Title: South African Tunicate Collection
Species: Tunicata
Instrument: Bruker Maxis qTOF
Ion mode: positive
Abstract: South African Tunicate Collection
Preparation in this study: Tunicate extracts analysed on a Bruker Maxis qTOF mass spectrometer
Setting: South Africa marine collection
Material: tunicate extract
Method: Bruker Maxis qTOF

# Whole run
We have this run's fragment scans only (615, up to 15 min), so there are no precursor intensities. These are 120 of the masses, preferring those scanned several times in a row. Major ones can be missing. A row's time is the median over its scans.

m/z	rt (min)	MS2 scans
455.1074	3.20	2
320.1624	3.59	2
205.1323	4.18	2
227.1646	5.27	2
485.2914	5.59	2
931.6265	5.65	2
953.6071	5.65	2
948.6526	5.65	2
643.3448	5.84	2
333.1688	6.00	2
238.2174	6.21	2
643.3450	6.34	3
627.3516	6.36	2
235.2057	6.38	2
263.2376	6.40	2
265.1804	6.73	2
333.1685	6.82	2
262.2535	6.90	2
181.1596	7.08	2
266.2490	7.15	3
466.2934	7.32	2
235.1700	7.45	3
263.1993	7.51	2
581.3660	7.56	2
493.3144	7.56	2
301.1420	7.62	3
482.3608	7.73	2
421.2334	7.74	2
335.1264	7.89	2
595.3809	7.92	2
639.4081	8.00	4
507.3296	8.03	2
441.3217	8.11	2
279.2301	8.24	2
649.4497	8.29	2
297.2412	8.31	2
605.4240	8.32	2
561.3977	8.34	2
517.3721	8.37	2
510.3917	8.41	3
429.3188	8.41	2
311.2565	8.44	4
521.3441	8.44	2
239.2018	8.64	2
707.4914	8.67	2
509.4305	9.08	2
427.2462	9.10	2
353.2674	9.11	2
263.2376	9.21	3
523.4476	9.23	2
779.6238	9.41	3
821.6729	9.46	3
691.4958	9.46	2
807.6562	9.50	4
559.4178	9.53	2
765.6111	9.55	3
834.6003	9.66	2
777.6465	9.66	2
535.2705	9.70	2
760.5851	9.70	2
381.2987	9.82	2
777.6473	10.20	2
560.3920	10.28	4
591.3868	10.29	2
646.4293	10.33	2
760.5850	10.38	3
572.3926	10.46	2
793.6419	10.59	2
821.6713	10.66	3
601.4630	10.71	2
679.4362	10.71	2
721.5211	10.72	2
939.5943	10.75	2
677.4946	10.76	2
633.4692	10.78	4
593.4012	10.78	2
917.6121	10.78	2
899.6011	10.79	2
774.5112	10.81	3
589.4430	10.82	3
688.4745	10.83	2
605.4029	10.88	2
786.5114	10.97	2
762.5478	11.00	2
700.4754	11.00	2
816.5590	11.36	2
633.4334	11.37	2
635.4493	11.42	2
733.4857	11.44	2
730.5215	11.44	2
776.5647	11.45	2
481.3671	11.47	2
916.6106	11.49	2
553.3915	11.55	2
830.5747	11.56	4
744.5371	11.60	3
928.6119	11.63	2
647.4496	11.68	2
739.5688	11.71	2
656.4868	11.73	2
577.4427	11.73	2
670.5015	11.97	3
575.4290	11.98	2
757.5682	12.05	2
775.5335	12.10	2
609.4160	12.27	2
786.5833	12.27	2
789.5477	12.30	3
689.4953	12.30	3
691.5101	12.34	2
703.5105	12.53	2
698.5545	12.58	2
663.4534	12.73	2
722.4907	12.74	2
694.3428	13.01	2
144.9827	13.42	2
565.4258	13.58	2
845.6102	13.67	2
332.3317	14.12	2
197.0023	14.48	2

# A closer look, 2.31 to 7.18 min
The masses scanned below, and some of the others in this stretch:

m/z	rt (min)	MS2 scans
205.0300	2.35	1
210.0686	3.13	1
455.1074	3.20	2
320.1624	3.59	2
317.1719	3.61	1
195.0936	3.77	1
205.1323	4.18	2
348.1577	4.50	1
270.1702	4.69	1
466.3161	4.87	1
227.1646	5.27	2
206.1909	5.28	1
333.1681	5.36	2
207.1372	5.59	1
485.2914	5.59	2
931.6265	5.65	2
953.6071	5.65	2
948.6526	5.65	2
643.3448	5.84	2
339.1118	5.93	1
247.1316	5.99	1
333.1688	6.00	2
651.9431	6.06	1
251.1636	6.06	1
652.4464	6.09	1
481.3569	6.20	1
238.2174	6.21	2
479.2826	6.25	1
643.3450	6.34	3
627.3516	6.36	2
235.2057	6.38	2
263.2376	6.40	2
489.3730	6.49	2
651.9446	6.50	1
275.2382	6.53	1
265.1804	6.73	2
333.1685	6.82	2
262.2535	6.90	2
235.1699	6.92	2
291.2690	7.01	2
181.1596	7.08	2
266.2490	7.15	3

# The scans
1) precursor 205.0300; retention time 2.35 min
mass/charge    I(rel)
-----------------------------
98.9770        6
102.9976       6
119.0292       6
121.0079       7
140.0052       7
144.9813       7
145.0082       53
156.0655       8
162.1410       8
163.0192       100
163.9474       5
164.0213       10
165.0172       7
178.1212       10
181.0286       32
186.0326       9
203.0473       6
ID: Neutral losses: C2H2O to 163.0192, C2H4O2 to 145.0082.

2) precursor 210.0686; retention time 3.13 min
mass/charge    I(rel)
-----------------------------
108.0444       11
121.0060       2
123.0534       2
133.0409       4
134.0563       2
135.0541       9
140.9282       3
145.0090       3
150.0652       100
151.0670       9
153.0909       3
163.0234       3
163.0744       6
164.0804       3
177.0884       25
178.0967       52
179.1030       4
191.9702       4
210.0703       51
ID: Candidate ion formulas, none certain: C9H12N3OS+ 0.25.

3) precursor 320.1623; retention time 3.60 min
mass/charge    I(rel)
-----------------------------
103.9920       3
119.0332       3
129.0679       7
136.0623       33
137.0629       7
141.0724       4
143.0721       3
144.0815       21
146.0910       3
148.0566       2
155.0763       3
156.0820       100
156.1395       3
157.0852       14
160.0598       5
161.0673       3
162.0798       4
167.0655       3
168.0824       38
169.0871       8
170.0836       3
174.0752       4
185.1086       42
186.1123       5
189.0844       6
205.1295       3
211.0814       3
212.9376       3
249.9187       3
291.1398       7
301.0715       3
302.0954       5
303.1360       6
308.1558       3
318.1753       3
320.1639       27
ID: Best ion formula, uncertain: C17H18N7+. Estimated probability 0.69.
Peak assignments: m/z 320.1639 C17H18N7+ precursor; m/z 303.1360 C17H15N6+ (NH3 lost); m/z 185.1086 C12H13N2+; m/z 168.0824 C12H10N+; m/z 156.0820 C11H10N+; m/z 144.0815 C10H10N+; m/z 136.0623 C5H6N5+

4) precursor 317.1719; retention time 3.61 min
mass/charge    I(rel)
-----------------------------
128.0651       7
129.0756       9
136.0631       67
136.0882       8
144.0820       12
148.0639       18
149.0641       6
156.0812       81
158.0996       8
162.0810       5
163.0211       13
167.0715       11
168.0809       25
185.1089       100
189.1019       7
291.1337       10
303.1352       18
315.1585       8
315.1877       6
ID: Fragments with one fitting formula: 156.0812 C11H10N+, 144.0820 C10H10N+.

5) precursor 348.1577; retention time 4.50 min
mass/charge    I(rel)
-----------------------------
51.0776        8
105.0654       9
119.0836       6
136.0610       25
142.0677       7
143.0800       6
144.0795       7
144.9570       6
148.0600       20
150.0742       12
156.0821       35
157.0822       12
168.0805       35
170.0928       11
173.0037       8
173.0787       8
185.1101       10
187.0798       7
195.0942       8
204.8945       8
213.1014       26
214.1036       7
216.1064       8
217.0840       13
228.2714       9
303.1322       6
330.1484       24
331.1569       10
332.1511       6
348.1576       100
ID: Neutral losses: H2O to 330.1484. Fragments with one fitting formula: 156.0821 C11H10N+, 105.0654 C3H9N2O2+. Candidate ion formulas, none certain: C14H26N3O5S+ 0.11.

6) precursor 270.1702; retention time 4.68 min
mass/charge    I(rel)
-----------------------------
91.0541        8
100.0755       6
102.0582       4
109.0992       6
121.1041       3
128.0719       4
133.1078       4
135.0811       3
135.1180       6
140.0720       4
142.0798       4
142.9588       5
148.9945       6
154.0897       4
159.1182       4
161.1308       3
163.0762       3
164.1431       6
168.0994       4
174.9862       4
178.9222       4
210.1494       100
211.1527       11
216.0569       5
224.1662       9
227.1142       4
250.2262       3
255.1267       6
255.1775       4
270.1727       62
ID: Ion C14H24NO4+, likely [M+H]+ of C14H23NO4; structure open. Estimated probability 0.84.
Peak assignments: m/z 270.1727 C14H24NO4+ precursor; m/z 224.1662 C13H22NO2+ (CH2O2 lost); m/z 210.1494 C12H20NO2+ (C2H4O2 lost); m/z 164.1431 C11H18N+; m/z 135.1180 C10H15+; m/z 128.0719 C6H10NO2+; m/z 100.0755 C5H10NO+; m/z 91.0541 C7H7+

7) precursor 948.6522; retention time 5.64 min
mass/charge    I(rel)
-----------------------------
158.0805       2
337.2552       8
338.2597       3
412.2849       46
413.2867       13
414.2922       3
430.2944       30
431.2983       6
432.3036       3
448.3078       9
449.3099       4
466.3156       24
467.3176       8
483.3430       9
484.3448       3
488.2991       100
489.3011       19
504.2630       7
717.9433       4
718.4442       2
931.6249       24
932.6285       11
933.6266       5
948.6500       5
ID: Likely glycocholic acid, CC(CCC(=O)NCC(=O)O)C1CCC2C3C(O)CC4CC(O)CCC4(C)C3CC(O)C12C or a close isomer (C26H43NO6, [2M+NH4]+). Another ion of the same compound would help confirm this. Estimated probability 0.78.
Peak assignments: m/z 948.6500 C52H90N3O12+ precursor; m/z 931.6249 C52H87N2O12+ (NH3 lost); m/z 483.3430 C26H47N2O6+; m/z 448.3078 C26H42NO5+; m/z 412.2849 C26H38NO3+; m/z 337.2552 C24H33O+

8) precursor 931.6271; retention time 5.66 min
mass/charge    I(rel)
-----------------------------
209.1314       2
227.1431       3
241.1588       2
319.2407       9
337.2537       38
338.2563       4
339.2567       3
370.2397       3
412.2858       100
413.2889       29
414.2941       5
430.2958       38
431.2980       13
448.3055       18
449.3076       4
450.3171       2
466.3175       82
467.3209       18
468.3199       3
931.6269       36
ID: Appears at about the same time as scan 7, and the two masses fit one molecule, C26H43NO6, as [2M+NH4]+ there and [2M+H]+ here. That would make the ion C52H87N2O12+.
Peak assignments: m/z 931.6269 C52H87N2O12+ precursor; m/z 466.3175 C26H44NO6+; m/z 448.3055 C26H42NO5+; m/z 430.2958 C26H40NO4+; m/z 412.2858 C26H38NO3+; m/z 337.2537 C24H33O+

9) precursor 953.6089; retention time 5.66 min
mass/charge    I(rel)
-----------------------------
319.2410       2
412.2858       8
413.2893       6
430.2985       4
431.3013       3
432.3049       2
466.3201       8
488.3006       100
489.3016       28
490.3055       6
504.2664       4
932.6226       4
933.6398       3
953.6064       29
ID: Appears at about the same time as scan 7, and together they fit one molecule, C26H43NO6, as [2M+NH4]+ there and [2M+Na]+ here. So this ion is probably C52H86N2NaO12+.

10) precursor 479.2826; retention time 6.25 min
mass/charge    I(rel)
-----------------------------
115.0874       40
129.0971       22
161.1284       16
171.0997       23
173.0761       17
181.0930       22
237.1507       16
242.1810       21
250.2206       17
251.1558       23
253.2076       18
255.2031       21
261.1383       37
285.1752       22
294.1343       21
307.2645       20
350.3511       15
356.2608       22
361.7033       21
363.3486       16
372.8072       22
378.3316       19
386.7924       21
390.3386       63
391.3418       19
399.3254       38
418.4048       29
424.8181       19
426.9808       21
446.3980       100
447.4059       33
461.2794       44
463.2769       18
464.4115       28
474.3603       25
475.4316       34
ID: Neutral losses: SO3 to 399.3254. Fragments with one fitting formula: 115.0874 C5H11N2O+.

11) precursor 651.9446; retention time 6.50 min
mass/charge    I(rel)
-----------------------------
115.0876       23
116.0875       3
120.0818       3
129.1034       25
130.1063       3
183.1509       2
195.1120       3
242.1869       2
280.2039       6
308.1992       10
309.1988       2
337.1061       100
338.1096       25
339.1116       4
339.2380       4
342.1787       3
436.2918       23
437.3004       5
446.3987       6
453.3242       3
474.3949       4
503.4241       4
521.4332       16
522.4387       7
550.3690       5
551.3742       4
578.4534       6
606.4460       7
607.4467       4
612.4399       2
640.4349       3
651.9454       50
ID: Fragments with one fitting formula: 129.1034 C6H13N2O+, 115.0876 C5H11N2O+.

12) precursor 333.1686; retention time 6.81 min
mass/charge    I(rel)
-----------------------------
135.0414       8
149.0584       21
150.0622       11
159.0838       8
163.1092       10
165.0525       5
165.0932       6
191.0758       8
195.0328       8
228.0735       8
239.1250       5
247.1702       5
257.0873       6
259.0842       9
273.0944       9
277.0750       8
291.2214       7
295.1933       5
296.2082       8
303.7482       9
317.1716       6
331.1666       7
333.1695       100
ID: Best ion formula, uncertain: C17H26NaO5+. A better scan would help confirm this.

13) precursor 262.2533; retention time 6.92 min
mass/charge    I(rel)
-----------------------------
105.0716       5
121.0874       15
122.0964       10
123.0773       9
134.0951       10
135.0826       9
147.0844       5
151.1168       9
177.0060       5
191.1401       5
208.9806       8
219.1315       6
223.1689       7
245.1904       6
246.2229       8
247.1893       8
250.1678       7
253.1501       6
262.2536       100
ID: Ion C18H32N+, likely [M+H]+ of C18H31N; structure open.

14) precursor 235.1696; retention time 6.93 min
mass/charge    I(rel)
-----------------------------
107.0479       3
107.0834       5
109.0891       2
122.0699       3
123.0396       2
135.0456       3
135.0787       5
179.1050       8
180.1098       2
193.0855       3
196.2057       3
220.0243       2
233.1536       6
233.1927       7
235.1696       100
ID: Best ion formula, uncertain: C15H23O2+.

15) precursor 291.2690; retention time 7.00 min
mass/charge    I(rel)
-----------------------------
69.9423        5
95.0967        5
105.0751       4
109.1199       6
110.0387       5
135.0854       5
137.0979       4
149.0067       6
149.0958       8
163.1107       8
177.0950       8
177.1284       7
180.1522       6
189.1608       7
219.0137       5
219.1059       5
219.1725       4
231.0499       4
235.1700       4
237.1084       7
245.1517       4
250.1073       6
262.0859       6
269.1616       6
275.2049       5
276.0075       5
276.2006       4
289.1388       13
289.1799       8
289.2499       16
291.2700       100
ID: Best ion formula, uncertain: C20H35O+. A better scan would help confirm this.

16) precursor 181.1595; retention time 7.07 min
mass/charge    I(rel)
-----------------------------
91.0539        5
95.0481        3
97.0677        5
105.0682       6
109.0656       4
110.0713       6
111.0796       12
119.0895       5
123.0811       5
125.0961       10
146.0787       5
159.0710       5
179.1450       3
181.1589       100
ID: Ion C12H21O+, likely [M+H]+ of C12H20O; structure open. Estimated probability 0.86.
Ranked candidates for C12H20O [M+H]+: Homodihydrojasmone, CCCCCCC1=C(C)CCC1=O, p=0.13; 5-propan-2-yl-2-propylcyclohex-2-en-1-one, CCCC1=CCC(C(C)C)CC1=O, p=0.10; 3,5-dimethyl-2-pentylcyclopent-2-en-1-one, CCCCCC1=C(C)CC(C)C1=O, p=0.07; none of these, p=0.70
Peak assignments: m/z 181.1589 C12H21O+ precursor; m/z 125.0961 C8H13O+ (C4H8 lost); m/z 123.0811 C8H11O+ (C4H10 lost); m/z 111.0796 C7H11O+ (C5H10 lost); m/z 109.0656 C7H9O+ (C5H12 lost); m/z 95.0481 C6H7O+ (C6H14 lost); m/z 91.0539 C7H7+

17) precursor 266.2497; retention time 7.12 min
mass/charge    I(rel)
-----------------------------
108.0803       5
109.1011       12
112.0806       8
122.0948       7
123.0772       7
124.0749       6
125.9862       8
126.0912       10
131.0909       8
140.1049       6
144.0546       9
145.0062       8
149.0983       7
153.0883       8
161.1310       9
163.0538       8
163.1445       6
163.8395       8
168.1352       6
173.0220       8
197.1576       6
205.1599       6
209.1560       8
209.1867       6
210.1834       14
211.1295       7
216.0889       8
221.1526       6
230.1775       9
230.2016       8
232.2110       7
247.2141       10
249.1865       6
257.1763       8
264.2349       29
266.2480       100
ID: Best ion formula, uncertain: C17H32NO+. A better scan would help confirm this.

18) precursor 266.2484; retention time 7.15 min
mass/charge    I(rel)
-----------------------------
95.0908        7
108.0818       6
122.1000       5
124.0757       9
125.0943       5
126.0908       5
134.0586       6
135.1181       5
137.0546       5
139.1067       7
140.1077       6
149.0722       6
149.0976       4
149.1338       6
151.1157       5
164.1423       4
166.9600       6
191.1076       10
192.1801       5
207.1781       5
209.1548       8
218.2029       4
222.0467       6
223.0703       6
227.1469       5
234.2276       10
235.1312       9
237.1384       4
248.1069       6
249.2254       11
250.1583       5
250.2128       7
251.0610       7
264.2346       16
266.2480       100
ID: Best ion formula, uncertain: C17H32NO+.

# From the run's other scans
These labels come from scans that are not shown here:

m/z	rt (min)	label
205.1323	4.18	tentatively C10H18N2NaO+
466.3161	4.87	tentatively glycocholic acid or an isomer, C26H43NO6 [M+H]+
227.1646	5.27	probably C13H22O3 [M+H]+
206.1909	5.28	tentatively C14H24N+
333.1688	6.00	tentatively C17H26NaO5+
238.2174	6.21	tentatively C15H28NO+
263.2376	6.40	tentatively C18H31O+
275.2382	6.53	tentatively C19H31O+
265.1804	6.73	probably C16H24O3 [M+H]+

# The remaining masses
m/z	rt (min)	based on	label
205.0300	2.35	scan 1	unassigned
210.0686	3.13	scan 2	unassigned
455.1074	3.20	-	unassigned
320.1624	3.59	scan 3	tentatively C17H18N7+
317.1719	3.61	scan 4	unassigned
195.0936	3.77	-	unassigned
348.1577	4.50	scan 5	unassigned
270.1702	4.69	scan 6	probably C14H23NO4 [M+H]+
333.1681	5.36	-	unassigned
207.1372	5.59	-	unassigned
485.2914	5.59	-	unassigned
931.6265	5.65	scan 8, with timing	probably [2M+H]+ of the molecule that gives 948.6526 (likely glycocholic acid or an isomer)
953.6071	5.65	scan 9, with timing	probably [2M+Na]+ of the molecule that gives 948.6526 (likely glycocholic acid or an isomer)
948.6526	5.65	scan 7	likely glycocholic acid or an isomer, C26H43NO6 [2M+NH4]+
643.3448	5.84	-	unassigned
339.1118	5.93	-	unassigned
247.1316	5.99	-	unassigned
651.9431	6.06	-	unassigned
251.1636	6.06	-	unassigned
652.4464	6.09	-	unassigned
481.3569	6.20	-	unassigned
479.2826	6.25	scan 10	unassigned
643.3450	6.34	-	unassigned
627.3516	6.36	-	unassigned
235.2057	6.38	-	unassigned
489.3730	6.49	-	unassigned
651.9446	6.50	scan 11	unassigned
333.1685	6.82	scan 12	tentatively C17H26NaO5+
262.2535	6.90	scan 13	probably C18H31N [M+H]+
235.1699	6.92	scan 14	tentatively C15H23O2+
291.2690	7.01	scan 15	tentatively C20H35O+
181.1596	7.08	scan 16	probably C12H20O [M+H]+
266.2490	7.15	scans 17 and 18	tentatively C17H32NO+

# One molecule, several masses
- At 5.65 min, 3 masses probably come from one molecule, likely glycocholic acid or an isomer (C26H43NO6): 948.6526 [2M+NH4]+, 931.6265 [2M+H]+ and 953.6071 [2M+Na]+.